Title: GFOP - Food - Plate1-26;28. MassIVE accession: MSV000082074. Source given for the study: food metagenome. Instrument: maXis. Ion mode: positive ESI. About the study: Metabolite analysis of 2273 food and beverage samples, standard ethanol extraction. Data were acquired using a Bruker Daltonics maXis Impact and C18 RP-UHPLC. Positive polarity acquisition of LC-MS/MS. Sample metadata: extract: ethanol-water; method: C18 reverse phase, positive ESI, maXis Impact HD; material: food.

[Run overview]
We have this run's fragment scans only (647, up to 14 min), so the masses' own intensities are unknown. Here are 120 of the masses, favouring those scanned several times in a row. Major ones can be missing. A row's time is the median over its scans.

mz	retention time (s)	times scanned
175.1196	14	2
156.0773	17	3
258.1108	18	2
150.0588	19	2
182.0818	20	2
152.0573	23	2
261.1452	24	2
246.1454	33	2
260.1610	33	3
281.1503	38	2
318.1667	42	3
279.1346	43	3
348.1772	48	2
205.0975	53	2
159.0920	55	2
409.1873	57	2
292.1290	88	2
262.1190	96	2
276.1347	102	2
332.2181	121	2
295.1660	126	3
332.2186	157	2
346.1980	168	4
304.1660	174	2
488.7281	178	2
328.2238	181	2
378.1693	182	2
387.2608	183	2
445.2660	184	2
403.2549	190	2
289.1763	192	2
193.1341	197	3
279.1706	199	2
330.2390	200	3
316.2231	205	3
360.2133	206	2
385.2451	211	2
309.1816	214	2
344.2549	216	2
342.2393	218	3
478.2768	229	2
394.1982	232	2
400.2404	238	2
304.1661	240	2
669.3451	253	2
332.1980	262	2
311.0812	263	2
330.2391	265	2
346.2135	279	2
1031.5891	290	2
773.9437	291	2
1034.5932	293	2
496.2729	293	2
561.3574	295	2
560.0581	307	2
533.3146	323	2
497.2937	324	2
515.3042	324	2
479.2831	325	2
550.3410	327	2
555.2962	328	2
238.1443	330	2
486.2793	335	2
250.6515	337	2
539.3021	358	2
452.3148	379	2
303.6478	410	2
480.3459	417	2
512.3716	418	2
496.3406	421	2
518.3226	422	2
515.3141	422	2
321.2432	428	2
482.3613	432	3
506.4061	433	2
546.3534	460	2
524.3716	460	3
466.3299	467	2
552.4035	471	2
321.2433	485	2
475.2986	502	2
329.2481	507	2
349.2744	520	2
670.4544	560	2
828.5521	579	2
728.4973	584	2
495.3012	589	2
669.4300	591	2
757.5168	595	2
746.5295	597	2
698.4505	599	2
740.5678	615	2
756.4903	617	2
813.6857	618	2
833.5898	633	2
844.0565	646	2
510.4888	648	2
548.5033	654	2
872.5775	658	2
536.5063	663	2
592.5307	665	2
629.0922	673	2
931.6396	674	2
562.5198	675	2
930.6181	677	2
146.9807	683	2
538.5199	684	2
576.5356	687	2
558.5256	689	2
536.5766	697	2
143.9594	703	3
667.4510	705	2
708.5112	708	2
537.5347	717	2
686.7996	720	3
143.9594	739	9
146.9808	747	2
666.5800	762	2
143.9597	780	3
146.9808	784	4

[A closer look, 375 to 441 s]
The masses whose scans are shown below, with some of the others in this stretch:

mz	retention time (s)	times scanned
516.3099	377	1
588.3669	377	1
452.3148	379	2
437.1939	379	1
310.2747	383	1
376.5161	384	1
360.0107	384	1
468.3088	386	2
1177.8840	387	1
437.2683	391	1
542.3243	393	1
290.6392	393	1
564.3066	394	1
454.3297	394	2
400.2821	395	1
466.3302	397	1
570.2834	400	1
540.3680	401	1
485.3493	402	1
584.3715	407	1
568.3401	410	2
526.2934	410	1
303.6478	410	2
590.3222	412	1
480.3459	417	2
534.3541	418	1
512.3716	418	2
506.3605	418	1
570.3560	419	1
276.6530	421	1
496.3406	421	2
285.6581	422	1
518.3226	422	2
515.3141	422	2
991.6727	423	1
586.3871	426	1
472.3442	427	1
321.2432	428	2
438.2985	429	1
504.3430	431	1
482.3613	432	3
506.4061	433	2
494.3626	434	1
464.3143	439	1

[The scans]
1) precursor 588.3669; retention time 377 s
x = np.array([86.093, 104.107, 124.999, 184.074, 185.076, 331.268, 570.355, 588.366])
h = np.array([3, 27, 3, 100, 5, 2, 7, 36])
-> Lipid PC 22:3 (C30H54NO8P, [M+H]+); chains and positions are not fixed.
Annotated peaks:
  104.107 = C5H14NO+
  184.074 = C5H15NO4P+
  570.355 = C30H53NO7P+ (H2O lost)
  588.366 = precursor

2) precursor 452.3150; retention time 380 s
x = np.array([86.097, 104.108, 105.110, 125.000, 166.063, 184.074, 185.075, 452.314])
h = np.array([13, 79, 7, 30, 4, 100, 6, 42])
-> C22H47NO6P+; most likely C22H46NO6P as [M+H]+. No structure assigned.
Annotated peaks:
  86.097 = C5H12N+
  104.108 = C5H14NO+
  125.000 = C2H6O4P+
  166.063 = C5H13NO3P+
  184.074 = C5H15NO4P+
  452.314 = precursor

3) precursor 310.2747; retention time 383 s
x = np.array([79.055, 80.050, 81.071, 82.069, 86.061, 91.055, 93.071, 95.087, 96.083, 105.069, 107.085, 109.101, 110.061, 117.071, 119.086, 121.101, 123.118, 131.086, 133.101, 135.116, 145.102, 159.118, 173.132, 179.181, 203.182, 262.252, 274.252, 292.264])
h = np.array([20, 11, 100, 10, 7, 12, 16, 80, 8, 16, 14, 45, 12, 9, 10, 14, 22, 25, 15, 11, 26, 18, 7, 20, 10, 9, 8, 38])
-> Ion formula C19H36NO2+; adduct and structure open.
Annotated peaks:
  79.055 = C6H7+
  80.050 = C5H6N+
  81.071 = C6H9+
  91.055 = C7H7+
  93.071 = C7H9+
  95.087 = C7H11+
  105.069 = C8H9+
  107.085 = C8H11+
  109.101 = C8H13+
  110.061 = C6H8NO+
  119.086 = C9H11+
  121.101 = C9H13+
  131.086 = C10H11+
  133.101 = C10H13+
  145.102 = C11H13+
  179.181 = C13H23+
  262.252 = C18H32N+ (CH4O2 lost)
  292.264 = C19H34NO+ (H2O lost)

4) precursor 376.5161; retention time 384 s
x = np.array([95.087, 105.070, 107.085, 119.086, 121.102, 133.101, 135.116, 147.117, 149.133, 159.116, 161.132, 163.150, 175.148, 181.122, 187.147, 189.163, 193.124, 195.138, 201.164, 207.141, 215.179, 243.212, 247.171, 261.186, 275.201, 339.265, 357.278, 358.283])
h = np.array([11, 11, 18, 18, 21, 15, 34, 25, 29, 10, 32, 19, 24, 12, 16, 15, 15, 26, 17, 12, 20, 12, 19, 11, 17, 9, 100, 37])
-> Low-mass fragments fit 161.132 C12H17+, 149.133 C11H17+, 147.117 C11H15+, 133.101 C10H13+, 121.102 C9H13+, 119.086 C9H11+, 107.085 C8H11+, 105.070 C8H9+.

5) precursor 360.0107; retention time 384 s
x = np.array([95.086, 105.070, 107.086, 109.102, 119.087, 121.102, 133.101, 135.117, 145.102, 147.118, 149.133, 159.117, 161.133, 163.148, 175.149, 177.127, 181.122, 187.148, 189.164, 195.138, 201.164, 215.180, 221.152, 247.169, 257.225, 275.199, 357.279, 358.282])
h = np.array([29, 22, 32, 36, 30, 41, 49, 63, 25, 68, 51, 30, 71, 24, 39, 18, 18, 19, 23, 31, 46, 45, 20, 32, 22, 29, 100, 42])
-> Low-mass fragments fit 159.117 C12H15+, 149.133 C11H17+, 147.118 C11H15+, 145.102 C11H13+, 135.117 C10H15+, 121.102 C9H13+, 119.087 C9H11+, 109.102 C8H13+, 107.086 C8H11+, 105.070 C8H9+, 95.086 C7H11+.

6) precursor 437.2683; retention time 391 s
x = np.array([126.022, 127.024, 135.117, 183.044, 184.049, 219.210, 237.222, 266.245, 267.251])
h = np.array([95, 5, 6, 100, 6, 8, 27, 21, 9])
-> C20H41N2O6S+; most likely C20H40N2O6S as [M+H]+. No structure assigned. Likely class: Carboxylic acids and derivatives.
Candidates for C20H40N2O6S [M+H]+, with the chance of each:
  CCCCCCCCCCCCCC(O)CC(=O)NCC(=O)NCCS(=O)(=O)O (in silico): 0.22
  something else: 0.78
Annotated peaks:
  126.022 = C2H8NO3S+
  135.117 = C10H15+
  237.222 = C16H29O+

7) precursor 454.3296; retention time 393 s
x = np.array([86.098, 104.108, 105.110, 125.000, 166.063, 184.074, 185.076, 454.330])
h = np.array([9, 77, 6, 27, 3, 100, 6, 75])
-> Ion formula C22H49NO6P+; adduct and structure open. Likely class: Glycerophospholipids.
Annotated peaks:
  86.098 = C5H12N+
  104.108 = C5H14NO+
  125.000 = C2H6O4P+
  184.074 = C5H15NO4P+
  454.330 = precursor

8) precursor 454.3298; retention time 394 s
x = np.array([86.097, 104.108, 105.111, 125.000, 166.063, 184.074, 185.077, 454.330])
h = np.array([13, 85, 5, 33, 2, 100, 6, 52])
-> Probably LPC O-14:0, C22H48NO6P, as [M+H]+.
Annotated peaks:
  86.097 = C5H12N+
  104.108 = C5H14NO+
  125.000 = C2H6O4P+
  184.074 = C5H15NO4P+
  454.330 = precursor

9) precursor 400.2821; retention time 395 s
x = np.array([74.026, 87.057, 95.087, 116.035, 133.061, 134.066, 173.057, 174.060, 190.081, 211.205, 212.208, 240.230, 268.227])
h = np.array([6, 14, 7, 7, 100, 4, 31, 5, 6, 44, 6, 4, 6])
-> [M+H]+ of C20H37N3O5; probably CCCCCCCCCCCCCC(=O)NCC(=O)NC(CC(N)=O)C(=O)O or a near isomer.
Annotated peaks:
  116.035 = C4H6NO3+
  133.061 = C4H9N2O3+
  173.057 = C6H9N2O4+
  268.227 = C16H30NO2+

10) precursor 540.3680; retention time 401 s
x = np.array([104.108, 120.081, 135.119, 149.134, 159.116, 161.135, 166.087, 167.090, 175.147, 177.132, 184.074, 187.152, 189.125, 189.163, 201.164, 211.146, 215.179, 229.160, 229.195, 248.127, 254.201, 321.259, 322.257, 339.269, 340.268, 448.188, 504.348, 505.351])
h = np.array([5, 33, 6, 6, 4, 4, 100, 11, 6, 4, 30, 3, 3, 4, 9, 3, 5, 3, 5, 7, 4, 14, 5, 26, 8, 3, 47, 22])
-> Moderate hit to Phenylalanine conjugated chenodeoxycholic acid, CC(CCC(=O)NC(Cc1ccccc1)C(=O)O)C1CCC2C3C(O)CC4CC(O)CCC4(C)C3CCC12C; C33H49NO5 as [M+H]+. The formula is firmer than the structure. Ambiguous: Phe-HDCA (CC(CCC(=O)NC(Cc1ccccc1)C(=O)O)C1CCC2C3CC(O)C4CC(O)CCC4(C)C3CCC12C) fits too.
Annotated peaks:
  120.081 = C8H10N+
  166.087 = C9H12NO2+
  189.163 = C14H21+
  201.164 = C15H21+
  215.179 = C16H23+
  229.160 = C16H21O+
  321.259 = C24H33+
  339.269 = C24H35O+
  504.348 = C33H46NO3+ (2 H2O lost)

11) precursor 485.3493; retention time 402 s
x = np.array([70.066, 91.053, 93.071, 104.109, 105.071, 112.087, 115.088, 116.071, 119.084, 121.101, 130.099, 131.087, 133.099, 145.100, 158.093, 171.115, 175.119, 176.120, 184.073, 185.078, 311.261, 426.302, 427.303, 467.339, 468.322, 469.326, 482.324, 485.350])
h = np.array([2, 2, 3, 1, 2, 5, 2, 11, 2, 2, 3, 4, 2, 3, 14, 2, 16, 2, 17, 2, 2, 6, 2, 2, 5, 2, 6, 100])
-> Losses from the precursor: NH3 to 468.322, H2O to 467.339. Low-mass fragments fit 121.101 C9H13+, 116.071 C5H10NO2+, 112.087 C5H10N3+, 105.071 C8H9+, 93.071 C7H9+, 70.066 C4H8N+.

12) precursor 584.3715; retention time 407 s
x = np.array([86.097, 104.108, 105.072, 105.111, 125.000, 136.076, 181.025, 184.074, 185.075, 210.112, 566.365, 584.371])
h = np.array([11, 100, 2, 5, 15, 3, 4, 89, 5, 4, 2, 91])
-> lysophosphatidylcholine; LPC 23:5; C31H54NO7P; [M+H]+.
Annotated peaks:
  86.097 = C5H12N+
  104.108 = C5H14NO+
  125.000 = C2H6O4P+
  184.074 = C5H15NO4P+
  584.371 = precursor

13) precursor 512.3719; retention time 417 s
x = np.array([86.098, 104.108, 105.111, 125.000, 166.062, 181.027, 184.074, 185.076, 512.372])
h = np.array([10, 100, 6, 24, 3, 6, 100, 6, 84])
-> Ion formula C25H55NO7P+; adduct and structure open. Likely class: Glycerophospholipids.
Annotated peaks:
  104.108 = C5H14NO+
  125.000 = C2H6O4P+
  181.027 = C5H10O5P+
  184.074 = C5H15NO4P+
  512.372 = precursor

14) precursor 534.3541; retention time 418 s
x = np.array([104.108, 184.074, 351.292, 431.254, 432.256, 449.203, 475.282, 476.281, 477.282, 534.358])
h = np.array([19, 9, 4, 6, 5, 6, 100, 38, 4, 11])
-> Tentatively 1-O-(2-methoxyhexadecyl)-glycerol-3-phosphocholine, CCCCCCCCCCCCCCC(COCC(O)COP(=O)([O-])OCC[N+](C)(C)C)OC or a related isomer (C25H54NO7P, [M+Na]+). Likely class: Glycerophospholipids.
Annotated peaks:
  104.108 = C5H14NO+
  431.254 = C20H41NaO6P+
  475.282 = C22H45NaO7P+ (C3H9N lost)
  534.358 = precursor

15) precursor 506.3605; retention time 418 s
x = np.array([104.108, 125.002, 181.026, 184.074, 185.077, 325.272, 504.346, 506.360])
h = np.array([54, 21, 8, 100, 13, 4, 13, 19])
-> Lipid LPC O-18:2 (C26H52NO6P, [M+H]+); chains and positions are not fixed.
Annotated peaks:
  104.108 = C5H14NO+
  181.026 = C5H10O5P+
  184.074 = C5H15NO4P+
  506.360 = precursor

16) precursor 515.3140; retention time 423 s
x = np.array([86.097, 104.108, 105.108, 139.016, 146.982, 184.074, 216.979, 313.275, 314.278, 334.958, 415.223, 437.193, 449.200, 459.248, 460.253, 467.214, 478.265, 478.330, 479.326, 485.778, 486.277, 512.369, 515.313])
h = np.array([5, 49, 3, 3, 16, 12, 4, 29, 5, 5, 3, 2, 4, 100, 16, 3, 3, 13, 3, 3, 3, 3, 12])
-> Tentative composition C32H44NaO4+. Another ion of the same compound would help confirm this.

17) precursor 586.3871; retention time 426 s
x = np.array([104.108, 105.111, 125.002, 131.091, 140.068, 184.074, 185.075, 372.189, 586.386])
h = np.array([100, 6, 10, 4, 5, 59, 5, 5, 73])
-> Fragments are those of a lysophosphatidylcholine. Mass fits LPC 23:4, C31H56NO7P, as [M+H]+.
Annotated peaks:
  104.108 = C5H14NO+
  184.074 = C5H15NO4P+
  586.386 = precursor

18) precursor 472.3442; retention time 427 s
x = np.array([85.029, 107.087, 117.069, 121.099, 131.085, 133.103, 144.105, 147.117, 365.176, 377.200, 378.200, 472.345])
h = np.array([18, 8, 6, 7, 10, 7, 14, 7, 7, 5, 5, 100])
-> Tentative composition C29H46NO4+. This scan alone may not settle the call.

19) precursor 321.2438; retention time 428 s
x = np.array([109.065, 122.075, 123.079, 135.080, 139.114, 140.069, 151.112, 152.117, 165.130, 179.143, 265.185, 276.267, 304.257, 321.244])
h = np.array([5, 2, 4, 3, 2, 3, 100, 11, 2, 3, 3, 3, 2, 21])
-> Ion formula C20H33O3+; adduct and structure open. This scan alone may not settle the call.
Candidates for C20H32O3 [M+H]+, with the chance of each:
  12,15-Epoxy-13,14-dimethyloctadeca-12,14,16-trienoic acid, CC=Cc1oc(CCCCCCCCCCC(=O)O)c(C)c1C: 0.40
  6-Oxocativic acid, CC1=CC(=O)C2C(C)(C)CCCC2(C)C1CCC(C)CC(=O)O: 0.06
  something else: 0.54
Annotated peaks:
  109.065 = C7H9O+
  151.112 = C10H15O+
  321.244 = precursor

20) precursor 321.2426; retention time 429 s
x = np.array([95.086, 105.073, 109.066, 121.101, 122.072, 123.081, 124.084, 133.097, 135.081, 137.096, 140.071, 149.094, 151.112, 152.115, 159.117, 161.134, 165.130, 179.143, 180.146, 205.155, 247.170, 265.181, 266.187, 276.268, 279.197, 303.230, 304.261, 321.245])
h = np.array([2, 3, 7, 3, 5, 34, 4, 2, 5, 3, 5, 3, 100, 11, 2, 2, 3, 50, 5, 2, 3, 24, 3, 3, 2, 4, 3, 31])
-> Ion formula C20H33O3+; adduct and structure open.
Annotated peaks:
  109.066 = C7H9O+
  123.081 = C8H11O+
  135.081 = C9H11O+
  151.112 = C10H15O+
  179.143 = C12H19O+
  265.181 = C16H25O3+ (C4H8 lost)
  321.245 = precursor

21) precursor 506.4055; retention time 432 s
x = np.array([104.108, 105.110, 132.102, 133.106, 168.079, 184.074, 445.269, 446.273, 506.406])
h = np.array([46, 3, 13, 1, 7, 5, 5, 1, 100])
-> Low-mass fragments fit 132.102 C6H14NO2+, 104.108 C5H14NO+. Possible markers: 104.108 (choline). Ranked ion formulas (unconfirmed): C27H56NO7+, score 0.59.

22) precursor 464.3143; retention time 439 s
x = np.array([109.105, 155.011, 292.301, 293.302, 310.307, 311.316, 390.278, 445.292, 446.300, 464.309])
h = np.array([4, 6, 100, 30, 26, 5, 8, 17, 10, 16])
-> [M+H]+ of LPE O-18:2, C23H46NO6P; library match, given at the level the spectrum supports. The chain is known only by its carbons and double bonds. Class: ether lysophosphatidylethanolamine.
Annotated peaks:
  155.011 = C3H8O5P+
  292.301 = C20H38N+
  390.278 = C20H41NO4P+ (C3H6O2 lost)

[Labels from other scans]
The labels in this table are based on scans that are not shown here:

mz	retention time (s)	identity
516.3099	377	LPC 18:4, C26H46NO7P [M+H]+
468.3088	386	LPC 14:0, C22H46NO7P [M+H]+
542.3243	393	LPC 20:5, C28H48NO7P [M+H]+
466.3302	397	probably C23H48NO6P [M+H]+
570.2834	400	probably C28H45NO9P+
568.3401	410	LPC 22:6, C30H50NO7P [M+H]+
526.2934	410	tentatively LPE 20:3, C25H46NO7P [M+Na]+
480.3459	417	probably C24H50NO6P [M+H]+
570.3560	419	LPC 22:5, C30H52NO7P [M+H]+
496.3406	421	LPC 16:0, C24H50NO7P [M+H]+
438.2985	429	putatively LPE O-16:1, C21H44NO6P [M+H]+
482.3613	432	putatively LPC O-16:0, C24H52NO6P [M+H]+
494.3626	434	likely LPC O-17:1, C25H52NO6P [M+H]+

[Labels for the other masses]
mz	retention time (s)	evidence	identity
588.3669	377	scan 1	PC 22:3, C30H54NO8P [M+H]+
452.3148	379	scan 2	probably C22H46NO6P [M+H]+
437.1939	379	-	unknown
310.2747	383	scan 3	C19H36NO2+
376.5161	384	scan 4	unknown
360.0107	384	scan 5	unknown
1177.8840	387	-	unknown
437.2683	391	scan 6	probably C20H40N2O6S [M+H]+
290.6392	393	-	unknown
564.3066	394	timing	probably [M+Na]+ of the molecule that gives 542.3243 (LPC 20:5)
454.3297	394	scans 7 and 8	likely LPC O-14:0, C22H48NO6P [M+H]+
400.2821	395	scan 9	likely CCCCCCCCCCCCCC(=O)NCC(=O)NC(CC(N)=O)C(=O)O or an isomer, C20H37N3O5 [M+H]+
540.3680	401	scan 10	tentatively Phenylalanine conjugated chenodeoxycholic acid or an isomer, C33H49NO5 [M+H]+
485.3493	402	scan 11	unknown
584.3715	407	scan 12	LPC 23:5, C31H54NO7P [M+H]+
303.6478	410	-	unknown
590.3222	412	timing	probably [M+Na]+ of the molecule that gives 568.3401 (LPC 22:6)
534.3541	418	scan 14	tentatively 1-O-(2-methoxyhexadecyl)-glycerol-3-phosphocholine or an isomer, C25H54NO7P [M+Na]+
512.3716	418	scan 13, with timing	probably [M+H]+ of the molecule that gives 534.3541 (C25H54NO7P)
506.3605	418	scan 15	LPC O-18:2, C26H52NO6P [M+H]+
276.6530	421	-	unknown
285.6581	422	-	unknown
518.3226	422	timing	probably [M+Na]+ of the molecule that gives 496.3406 (LPC 16:0)
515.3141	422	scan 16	tentatively C32H44NaO4+
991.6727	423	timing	probably [2M+H]+ of the molecule that gives 496.3406 (LPC 16:0)
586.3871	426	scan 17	LPC 23:4, C31H56NO7P [M+H]+
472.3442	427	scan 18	tentatively C29H46NO4+
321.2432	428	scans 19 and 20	probably C20H33O3+
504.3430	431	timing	probably [M+Na]+ of the molecule that gives 482.3613 (putatively LPC O-16:0)
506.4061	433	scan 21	unknown
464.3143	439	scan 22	putatively LPE O-18:2, C23H46NO6P [M+H]+

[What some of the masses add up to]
- At 393 s, 2 masses probably come from one molecule, LPC 20:5 (C28H48NO7P): 542.3243 [M+H]+ and 564.3066 [M+Na]+.
- At 410 s, 2 masses probably come from one molecule, LPC 22:6 (C30H50NO7P): 568.3401 [M+H]+ and 590.3222 [M+Na]+.
- At 418 s, 2 masses probably come from one molecule, tentatively 1-O-(2-methoxyhexadecyl)-glycerol-3-phosphocholine or an isomer (C25H54NO7P): 534.3541 [M+Na]+ and 512.3716 [M+H]+.
- At 421 s, 3 masses probably come from one molecule, LPC 16:0 (C24H50NO7P): 496.3406 [M+H]+, 518.3226 [M+Na]+ and 991.6727 [2M+H]+.
- At 432 s, 2 masses probably come from one molecule, putatively LPC O-16:0 (C24H52NO6P): 482.3613 [M+H]+ and 504.3430 [M+Na]+.